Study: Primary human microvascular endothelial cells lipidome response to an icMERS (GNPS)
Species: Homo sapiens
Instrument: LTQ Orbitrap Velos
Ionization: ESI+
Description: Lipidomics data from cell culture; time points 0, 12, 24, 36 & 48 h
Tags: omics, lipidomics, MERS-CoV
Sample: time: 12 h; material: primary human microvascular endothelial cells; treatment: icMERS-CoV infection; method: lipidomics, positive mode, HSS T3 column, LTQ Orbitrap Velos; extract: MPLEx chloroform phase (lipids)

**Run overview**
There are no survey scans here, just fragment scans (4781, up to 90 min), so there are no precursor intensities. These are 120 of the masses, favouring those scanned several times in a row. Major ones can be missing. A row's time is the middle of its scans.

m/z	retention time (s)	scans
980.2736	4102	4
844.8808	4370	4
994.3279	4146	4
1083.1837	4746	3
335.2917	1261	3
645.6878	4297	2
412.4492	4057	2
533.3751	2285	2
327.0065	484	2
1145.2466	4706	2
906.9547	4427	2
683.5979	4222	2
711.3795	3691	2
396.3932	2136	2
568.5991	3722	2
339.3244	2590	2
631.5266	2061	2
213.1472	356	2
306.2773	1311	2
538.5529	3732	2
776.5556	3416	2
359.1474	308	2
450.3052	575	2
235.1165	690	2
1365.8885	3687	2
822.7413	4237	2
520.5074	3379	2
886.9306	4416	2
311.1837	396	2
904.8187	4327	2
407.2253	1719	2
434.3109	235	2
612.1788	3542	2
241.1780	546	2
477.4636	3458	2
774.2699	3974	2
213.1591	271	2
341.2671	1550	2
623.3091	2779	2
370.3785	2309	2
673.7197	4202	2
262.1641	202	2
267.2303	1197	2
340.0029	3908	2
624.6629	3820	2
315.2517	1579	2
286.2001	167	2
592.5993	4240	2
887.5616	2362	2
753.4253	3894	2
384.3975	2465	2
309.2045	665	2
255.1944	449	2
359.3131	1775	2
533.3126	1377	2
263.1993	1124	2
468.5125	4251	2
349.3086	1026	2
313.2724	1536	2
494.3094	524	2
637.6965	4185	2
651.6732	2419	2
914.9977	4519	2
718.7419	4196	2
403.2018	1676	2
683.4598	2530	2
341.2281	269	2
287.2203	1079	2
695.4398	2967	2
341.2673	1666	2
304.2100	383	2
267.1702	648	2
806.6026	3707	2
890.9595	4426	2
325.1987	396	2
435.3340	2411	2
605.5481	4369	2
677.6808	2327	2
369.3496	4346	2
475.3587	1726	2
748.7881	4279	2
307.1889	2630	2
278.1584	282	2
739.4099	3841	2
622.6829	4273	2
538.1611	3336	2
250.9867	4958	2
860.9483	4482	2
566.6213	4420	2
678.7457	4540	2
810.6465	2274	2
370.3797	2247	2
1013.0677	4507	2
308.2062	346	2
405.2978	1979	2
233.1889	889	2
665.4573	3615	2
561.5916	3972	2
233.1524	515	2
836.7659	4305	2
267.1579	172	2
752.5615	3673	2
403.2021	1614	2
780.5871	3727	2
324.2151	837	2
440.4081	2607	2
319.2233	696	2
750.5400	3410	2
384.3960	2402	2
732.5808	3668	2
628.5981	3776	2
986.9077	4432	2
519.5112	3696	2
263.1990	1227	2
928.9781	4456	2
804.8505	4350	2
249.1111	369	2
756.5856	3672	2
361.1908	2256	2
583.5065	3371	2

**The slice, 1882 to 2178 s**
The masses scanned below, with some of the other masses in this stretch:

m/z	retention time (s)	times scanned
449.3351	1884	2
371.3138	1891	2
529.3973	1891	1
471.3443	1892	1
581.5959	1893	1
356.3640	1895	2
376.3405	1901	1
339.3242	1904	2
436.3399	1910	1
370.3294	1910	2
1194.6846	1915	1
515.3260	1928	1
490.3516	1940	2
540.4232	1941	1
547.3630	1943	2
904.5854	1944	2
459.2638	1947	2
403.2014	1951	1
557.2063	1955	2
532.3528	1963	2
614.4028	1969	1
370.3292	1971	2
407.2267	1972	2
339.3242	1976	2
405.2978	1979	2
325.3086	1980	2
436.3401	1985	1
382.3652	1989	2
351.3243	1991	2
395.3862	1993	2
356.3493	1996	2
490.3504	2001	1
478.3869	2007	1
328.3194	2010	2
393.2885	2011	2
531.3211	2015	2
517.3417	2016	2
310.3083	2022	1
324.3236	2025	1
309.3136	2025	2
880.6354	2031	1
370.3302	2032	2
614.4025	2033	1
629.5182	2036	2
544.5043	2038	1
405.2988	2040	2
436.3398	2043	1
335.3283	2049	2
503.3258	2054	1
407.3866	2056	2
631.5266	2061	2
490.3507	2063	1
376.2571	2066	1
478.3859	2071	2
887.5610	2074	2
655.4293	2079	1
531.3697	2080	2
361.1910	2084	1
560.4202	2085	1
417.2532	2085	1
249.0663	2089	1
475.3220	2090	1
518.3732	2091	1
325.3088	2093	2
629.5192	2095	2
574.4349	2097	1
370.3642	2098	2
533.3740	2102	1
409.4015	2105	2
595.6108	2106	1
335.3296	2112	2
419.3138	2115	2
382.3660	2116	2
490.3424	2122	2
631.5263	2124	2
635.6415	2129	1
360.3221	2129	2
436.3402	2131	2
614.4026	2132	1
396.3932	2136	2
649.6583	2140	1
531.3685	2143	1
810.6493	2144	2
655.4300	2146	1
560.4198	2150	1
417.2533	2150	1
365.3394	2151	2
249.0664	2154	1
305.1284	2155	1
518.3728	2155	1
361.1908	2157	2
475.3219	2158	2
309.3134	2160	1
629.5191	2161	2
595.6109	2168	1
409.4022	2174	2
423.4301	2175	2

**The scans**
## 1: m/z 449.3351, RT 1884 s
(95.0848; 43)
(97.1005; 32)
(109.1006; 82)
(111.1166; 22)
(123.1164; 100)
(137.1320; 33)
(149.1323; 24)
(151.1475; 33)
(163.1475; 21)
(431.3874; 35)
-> Formula candidates: C26H45N2O4+, score 0.67. If right, neutral C26H44N2O4, [M+H]+. If C26H45N2O4+: fragment formulas: 163.1475 C12H19+, 151.1475 C11H19+, 149.1323 C11H17+, 137.1320 C10H17+, 123.1164 C9H15+, 111.1166 C8H15+, 109.1006 C8H13+, 97.1005 C7H13+, 95.0848 C7H11+. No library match.

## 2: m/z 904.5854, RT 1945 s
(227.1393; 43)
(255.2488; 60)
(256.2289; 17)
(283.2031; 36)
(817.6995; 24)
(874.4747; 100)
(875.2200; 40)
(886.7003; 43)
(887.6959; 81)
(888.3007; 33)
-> Tentative composition C47H87NO13P+. Some main peaks are unassigned, so the spectrum may be mixed.

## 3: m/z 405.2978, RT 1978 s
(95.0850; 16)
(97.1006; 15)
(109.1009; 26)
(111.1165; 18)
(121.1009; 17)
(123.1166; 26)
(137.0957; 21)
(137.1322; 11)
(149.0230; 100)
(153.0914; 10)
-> Ion C25H41O4+, likely [M+H]+ of C25H40O4; structure open.
Peak formulas, by exact mass: 95.0850 = C7H11+ | 97.1006 = C7H13+ | 109.1009 = C8H13+ | 111.1165 = C8H15+ | 121.1009 = C9H13+ | 123.1166 = C9H15+ | 137.0957 = C9H13O+ | 137.1322 = C10H17+ | 149.0230 = C8H5O3+ | 153.0914 = C9H13O2+

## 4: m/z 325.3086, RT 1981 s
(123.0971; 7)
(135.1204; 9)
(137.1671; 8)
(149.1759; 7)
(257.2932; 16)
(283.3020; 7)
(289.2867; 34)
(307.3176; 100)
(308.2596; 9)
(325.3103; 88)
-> Composition C21H41O2+; not identified further. This scan alone may not settle the call.

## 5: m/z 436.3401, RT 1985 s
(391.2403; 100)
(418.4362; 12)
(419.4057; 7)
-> Composition C26H46NO4+; not identified further. This scan alone may not settle the call. Some main peaks are unassigned, so the spectrum may be mixed.

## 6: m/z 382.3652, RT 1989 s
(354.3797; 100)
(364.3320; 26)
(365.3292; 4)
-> Composition C24H48NO2+; not identified further. This scan alone may not settle the call. Some main peaks are unassigned, so the spectrum may be mixed.

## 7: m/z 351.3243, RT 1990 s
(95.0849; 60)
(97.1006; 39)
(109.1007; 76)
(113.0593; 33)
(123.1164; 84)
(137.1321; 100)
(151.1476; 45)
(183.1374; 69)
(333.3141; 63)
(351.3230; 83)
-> Composition C23H43O2+; not identified further.
Peak formulas, by exact mass: 95.0849 = C7H11+ | 97.1006 = C7H13+ | 109.1007 = C8H13+ | 113.0593 = C6H9O2+ | 123.1164 = C9H15+ | 137.1321 = C10H17+ | 151.1476 = C11H19+ | 183.1374 = C11H19O2+ | 333.3141 = C23H41O+ | 351.3230 = C23H43O2+ precursor

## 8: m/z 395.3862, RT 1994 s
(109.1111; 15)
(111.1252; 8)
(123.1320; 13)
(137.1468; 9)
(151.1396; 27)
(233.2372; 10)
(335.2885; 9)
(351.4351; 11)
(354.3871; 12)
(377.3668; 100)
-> Composition C26H51O2+; not identified further. This scan alone may not settle the call. Some main peaks are unassigned, so the spectrum may be mixed.

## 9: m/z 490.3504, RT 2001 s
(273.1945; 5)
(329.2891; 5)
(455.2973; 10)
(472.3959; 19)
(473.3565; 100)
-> Tentative composition C29H48NO5+. This scan alone may not settle the call. Some main peaks are unassigned, so the spectrum may be mixed.

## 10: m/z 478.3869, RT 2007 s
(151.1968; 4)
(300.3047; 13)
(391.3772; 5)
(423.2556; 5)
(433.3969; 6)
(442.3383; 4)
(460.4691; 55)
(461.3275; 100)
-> Tentative composition C29H52NO4+. This scan alone may not settle the call. Some main peaks are unassigned, so the spectrum may be mixed.

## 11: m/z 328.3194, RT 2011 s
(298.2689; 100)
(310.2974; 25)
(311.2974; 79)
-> Composition C20H42NO2+; not identified further.

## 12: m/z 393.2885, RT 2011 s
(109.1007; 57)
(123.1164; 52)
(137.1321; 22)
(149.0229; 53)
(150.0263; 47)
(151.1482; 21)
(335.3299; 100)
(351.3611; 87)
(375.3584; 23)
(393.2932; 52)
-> Fragments with one fitting formula: 151.1482 C11H19+, 137.1321 C10H17+, 123.1164 C9H15+, 109.1007 C8H13+. No formula scored well. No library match.

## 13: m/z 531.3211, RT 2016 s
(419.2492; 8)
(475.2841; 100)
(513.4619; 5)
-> Tentative composition C34H39N6+. This scan alone may not settle the call.
Peak formulas, by exact mass: 475.2841 = C32H35N4+

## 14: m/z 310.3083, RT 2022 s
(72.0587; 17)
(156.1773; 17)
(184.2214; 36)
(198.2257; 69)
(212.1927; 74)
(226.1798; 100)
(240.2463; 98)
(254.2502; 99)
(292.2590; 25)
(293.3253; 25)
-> Tentative composition C20H40NO+. This scan alone may not settle the call.

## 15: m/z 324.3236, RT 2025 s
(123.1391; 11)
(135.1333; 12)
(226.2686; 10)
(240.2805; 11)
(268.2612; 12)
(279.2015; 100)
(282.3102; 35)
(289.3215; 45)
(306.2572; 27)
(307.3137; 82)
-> Tentative composition C21H42NO+. This scan alone may not settle the call.

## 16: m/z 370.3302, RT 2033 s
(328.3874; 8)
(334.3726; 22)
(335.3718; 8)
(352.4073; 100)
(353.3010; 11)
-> Tentative composition C22H44NO3+. Some main peaks are unassigned, so the spectrum may be mixed.

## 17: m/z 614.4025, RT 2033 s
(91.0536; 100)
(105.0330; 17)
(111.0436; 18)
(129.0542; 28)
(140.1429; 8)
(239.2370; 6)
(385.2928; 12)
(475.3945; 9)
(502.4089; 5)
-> Ion C36H56NO7+, likely [M+NH4]+ of C36H52O7; structure open.
Peak formulas, by exact mass: 91.0536 = C7H7+ | 105.0330 = C7H5O+ | 111.0436 = C6H7O2+ | 129.0542 = C6H9O3+ | 239.2370 = C16H31O+ | 385.2928 = C22H41O5+
Ranked candidates for C36H52O7 [M+NH4]+: CCCCCCCCCCCCCCCC(=O)OCC(O)C1OC(c2ccccc2)OC2COC(c3ccccc3)OC21 18% | CC(C)CCCCCCCCCCCCC(=O)OCC(O)C1OC(c2ccccc2)OC2COC(c3ccccc3)OC21 10% | something else 72%

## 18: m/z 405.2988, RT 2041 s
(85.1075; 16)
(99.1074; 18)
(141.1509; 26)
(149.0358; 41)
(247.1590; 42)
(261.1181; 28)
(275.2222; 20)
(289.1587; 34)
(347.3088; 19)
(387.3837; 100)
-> Composition C25H41O4+; not identified further. This scan alone may not settle the call. Some main peaks are unassigned, so the spectrum may be mixed.

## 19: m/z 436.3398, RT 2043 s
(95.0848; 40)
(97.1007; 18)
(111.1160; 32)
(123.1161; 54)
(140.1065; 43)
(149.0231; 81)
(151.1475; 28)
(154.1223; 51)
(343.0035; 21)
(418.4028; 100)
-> Tentative composition C26H46NO4+.
Peak formulas, by exact mass: 95.0848 = C7H11+ | 97.1007 = C7H13+ | 111.1160 = C8H15+ | 123.1161 = C9H15+ | 140.1065 = C8H14NO+ | 149.0231 = C8H5O3+ | 151.1475 = C11H19+ | 154.1223 = C9H16NO+

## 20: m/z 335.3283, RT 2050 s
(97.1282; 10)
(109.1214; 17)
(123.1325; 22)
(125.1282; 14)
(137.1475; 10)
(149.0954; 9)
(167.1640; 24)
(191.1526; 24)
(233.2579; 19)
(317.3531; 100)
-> Composition C23H43O+; not identified further. This scan alone may not settle the call. Some main peaks are unassigned, so the spectrum may be mixed.

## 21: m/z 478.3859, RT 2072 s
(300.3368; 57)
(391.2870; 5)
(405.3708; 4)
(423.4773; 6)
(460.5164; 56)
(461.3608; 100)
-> Tentative composition C29H52NO4+.

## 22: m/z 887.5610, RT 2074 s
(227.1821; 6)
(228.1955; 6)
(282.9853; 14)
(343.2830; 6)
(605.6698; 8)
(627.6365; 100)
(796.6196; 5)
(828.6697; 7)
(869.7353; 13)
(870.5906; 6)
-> Tentative composition C47H84O13P+. This scan alone may not settle the call. Some main peaks are unassigned, so the spectrum may be mixed.

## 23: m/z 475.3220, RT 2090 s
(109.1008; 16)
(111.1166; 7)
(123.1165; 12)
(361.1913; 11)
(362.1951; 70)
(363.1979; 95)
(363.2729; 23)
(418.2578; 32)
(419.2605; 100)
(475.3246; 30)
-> Mass differences fit C4H8 to 419.2605. Fragments with one fitting formula: 123.1165 C9H15+, 111.1166 C8H15+, 109.1008 C8H13+. No formula scored well. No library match.

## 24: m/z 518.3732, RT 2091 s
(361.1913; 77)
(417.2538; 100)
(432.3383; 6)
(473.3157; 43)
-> Mass differences fit C2H7N to 473.3157. Formula candidates: C31H53NO3P+, score 0.25. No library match.

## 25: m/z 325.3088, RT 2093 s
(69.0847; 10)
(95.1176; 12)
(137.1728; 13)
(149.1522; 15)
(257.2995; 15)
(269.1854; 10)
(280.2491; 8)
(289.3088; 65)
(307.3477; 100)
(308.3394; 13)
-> Composition C21H41O2+; not identified further. This scan alone may not settle the call.

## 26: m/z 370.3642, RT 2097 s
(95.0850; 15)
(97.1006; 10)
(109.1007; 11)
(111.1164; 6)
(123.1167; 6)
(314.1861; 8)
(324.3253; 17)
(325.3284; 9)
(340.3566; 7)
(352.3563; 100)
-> Fragments with one fitting formula: 123.1167 C9H15+, 111.1164 C8H15+, 109.1007 C8H13+, 97.1006 C7H13+, 95.0850 C7H11+. No formula scored well. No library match.

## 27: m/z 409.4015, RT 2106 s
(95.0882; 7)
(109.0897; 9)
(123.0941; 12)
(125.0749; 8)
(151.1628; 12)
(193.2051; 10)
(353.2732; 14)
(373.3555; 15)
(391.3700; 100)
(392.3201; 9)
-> Composition C27H53O2+; not identified further. This scan alone may not settle the call. Some main peaks are unassigned, so the spectrum may be mixed.

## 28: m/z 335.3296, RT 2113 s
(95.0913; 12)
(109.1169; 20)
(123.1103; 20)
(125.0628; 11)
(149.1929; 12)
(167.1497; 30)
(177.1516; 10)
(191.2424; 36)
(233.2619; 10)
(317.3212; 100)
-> Composition C23H43O+; not identified further. This scan alone may not settle the call.

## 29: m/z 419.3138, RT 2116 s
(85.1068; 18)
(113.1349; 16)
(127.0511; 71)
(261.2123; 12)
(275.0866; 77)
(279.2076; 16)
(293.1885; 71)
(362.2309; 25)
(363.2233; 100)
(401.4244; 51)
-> Tentative composition C26H43O4+. This scan alone may not settle the call. Some main peaks are unassigned, so the spectrum may be mixed.

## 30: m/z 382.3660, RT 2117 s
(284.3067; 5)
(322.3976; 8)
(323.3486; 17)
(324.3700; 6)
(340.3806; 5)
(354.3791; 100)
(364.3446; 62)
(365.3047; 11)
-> Composition C24H48NO2+; not identified further. This scan alone may not settle the call. Some main peaks are unassigned, so the spectrum may be mixed.

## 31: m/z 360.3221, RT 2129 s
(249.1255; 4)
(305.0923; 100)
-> Composition C22H43NNaO+; not identified further. This ion alone may not settle the call. Some main peaks are unassigned, so the spectrum may be mixed.

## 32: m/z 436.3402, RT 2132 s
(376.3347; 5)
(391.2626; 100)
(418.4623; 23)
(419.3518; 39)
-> Tentative composition C26H46NO4+. This scan alone may not settle the call. Some main peaks are unassigned, so the spectrum may be mixed.

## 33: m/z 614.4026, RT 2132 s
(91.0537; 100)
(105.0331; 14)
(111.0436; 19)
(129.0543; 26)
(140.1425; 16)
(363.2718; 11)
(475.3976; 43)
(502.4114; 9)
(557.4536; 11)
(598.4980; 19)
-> Tentative composition C36H56NO7+.
Peak formulas, by exact mass: 91.0537 = C7H7+ | 105.0331 = C7H5O+ | 111.0436 = C6H7O2+ | 129.0543 = C6H9O3+ | 363.2718 = C19H39O6+
Ranked candidates for C36H52O7 [M+NH4]+: CC(C)CCCCCCCCCCCCC(=O)OCC(O)C1OC(c2ccccc2)OC2COC(c3ccccc3)OC21 7% | CCCCCCCCCCCCCCCC(=O)OCC(O)C1OC(c2ccccc2)OC2COC(c3ccccc3)OC21 5% | something else 88%

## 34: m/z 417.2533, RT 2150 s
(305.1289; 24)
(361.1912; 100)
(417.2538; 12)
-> Ion C25H38O3P+, likely [M+H]+ of C25H37O3P; structure open. Class: Benzene and substituted derivatives. This scan alone may not settle the call.
Peak formulas, by exact mass: 305.1289 = C17H22O3P+ | 361.1912 = C21H30O3P+ | 417.2538 = C25H38O3P+ precursor
Ranked candidates for C25H37O3P [M+H]+: CC(C)(C)c1ccc(OP(C)(=O)Oc2ccc(C(C)(C)C)cc2C(C)(C)C)cc1 (in silico) 6% | Cc1ccc(OP(O)Oc2ccc(C(C)(C)C)cc2C(C)(C)C)c(C(C)(C)C)c1 4% | Cc1cc(C(C)(C)C)ccc1OP(O)Oc1ccc(C(C)(C)C)cc1C(C)(C)C 3% | something else 87%

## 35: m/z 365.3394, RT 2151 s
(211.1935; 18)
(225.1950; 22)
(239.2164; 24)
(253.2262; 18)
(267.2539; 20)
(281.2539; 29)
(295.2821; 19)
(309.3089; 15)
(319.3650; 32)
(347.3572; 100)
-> Composition C24H45O2+; not identified further. This scan alone may not settle the call. Some main peaks are unassigned, so the spectrum may be mixed.

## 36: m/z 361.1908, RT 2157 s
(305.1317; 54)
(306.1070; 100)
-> Tentative composition C20H26FN2O3+. This scan alone may not settle the call.

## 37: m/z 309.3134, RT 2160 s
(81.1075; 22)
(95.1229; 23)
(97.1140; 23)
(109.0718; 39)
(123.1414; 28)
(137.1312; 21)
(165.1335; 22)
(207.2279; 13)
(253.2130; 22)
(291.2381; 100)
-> Fragments with one fitting formula: 137.1312 C10H17+. No formula scored well. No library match.

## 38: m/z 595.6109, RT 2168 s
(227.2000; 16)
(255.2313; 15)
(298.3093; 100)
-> Composition C38H79N2O2+; not identified further.
Peak formulas, by exact mass: 227.2000 = C14H27O2+ | 255.2313 = C16H31O2+ | 298.3093 = C19H40NO+

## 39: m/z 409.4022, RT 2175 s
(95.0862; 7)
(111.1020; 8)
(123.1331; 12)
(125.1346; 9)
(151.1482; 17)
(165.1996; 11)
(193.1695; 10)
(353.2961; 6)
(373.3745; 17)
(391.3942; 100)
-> Ion C27H53O2+, likely [M+H]+ of C27H52O2; structure open.
Peak formulas, by exact mass: 95.0862 = C7H11+ | 151.1482 = C11H19+ | 391.3942 = C27H51O+

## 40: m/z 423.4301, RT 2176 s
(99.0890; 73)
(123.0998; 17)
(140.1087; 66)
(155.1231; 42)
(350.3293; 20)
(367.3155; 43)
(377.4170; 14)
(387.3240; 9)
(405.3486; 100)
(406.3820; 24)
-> Tentative composition C27H55N2O+. This scan alone may not settle the call. Some main peaks are unassigned, so the spectrum may be mixed.

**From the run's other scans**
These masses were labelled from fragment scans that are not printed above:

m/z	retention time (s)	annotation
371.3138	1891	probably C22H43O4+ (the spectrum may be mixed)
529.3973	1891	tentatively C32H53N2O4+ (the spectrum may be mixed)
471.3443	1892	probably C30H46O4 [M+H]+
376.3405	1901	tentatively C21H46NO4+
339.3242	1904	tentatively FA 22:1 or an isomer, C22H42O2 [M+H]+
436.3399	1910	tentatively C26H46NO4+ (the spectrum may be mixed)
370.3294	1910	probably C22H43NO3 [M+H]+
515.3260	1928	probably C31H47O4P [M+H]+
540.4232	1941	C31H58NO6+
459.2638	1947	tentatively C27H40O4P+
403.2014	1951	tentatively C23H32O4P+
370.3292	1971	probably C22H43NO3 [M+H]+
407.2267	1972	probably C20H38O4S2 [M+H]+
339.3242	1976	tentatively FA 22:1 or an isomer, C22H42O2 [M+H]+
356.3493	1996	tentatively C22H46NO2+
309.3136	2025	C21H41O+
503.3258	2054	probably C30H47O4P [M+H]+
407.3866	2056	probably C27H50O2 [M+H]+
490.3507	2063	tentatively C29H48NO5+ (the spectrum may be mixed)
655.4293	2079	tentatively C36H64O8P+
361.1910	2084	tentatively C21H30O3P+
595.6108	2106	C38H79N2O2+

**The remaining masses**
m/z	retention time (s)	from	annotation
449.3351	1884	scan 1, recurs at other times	unassigned (perhaps background, or a peak's tail)
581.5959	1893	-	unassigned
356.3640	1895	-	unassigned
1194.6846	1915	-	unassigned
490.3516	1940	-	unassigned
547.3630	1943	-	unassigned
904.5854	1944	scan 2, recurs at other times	tentatively C47H87NO13P+ (the spectrum may be mixed) (perhaps background, or a peak's tail)
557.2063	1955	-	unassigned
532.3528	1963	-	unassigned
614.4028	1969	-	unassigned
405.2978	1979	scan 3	probably C25H40O4 [M+H]+
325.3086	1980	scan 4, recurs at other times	probably C21H41O2+ (perhaps background, or a peak's tail)
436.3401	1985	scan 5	probably C26H46NO4+ (the spectrum may be mixed)
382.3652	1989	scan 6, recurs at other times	probably C24H48NO2+ (the spectrum may be mixed) (perhaps background, or a peak's tail)
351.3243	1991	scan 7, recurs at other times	C23H43O2+ (perhaps background, or a peak's tail)
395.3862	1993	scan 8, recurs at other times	probably C26H51O2+ (the spectrum may be mixed) (perhaps background, or a peak's tail)
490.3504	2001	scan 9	tentatively C29H48NO5+ (the spectrum may be mixed)
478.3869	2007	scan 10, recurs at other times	tentatively C29H52NO4+ (the spectrum may be mixed) (perhaps background, or a peak's tail)
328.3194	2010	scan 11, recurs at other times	probably C20H42NO2+ (perhaps background, or a peak's tail)
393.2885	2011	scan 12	unassigned
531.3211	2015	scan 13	tentatively C34H39N6+
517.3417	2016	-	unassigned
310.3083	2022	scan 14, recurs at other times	tentatively C20H40NO+ (perhaps background, or a peak's tail)
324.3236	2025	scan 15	tentatively C21H42NO+
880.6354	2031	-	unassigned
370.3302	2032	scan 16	tentatively C22H44NO3+ (the spectrum may be mixed)
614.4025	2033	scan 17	probably C36H52O7 [M+NH4]+
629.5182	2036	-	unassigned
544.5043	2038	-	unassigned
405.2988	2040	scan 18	probably C25H41O4+ (the spectrum may be mixed)
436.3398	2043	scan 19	tentatively C26H46NO4+
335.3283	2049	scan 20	probably C23H43O+ (the spectrum may be mixed)
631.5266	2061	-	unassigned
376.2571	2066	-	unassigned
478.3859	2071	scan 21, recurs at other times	tentatively C29H52NO4+ (perhaps background, or a peak's tail)
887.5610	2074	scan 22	tentatively C47H84O13P+ (the spectrum may be mixed)
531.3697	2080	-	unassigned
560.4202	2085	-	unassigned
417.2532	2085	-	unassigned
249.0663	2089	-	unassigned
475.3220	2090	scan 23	unassigned
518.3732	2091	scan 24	unassigned
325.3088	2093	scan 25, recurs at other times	probably C21H41O2+ (perhaps background, or a peak's tail)
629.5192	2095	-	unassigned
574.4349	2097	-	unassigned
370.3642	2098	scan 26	unassigned
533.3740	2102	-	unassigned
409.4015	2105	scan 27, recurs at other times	probably C27H53O2+ (the spectrum may be mixed) (perhaps background, or a peak's tail)
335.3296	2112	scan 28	probably C23H43O+
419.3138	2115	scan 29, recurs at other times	tentatively C26H43O4+ (the spectrum may be mixed) (perhaps background, or a peak's tail)
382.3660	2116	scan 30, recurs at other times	probably C24H48NO2+ (the spectrum may be mixed) (perhaps background, or a peak's tail)
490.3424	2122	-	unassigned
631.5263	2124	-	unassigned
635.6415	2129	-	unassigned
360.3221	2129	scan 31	probably C22H43NNaO+ (the spectrum may be mixed)
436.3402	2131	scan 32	tentatively C26H46NO4+ (the spectrum may be mixed)
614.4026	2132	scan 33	tentatively C36H56NO7+
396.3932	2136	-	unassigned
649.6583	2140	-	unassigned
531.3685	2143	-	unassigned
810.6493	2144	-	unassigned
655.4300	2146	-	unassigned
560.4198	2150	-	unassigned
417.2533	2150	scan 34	probably C25H37O3P [M+H]+
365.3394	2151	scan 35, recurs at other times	probably C24H45O2+ (the spectrum may be mixed) (perhaps background, or a peak's tail)
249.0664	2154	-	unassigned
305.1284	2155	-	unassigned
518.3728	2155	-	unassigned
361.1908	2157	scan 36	tentatively C20H26FN2O3+
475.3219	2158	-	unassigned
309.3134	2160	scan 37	unassigned
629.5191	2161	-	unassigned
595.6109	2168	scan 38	C38H79N2O2+
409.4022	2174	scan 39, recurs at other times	probably C27H52O2 [M+H]+ (perhaps background, or a peak's tail)
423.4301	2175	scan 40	tentatively C27H55N2O+ (the spectrum may be mixed)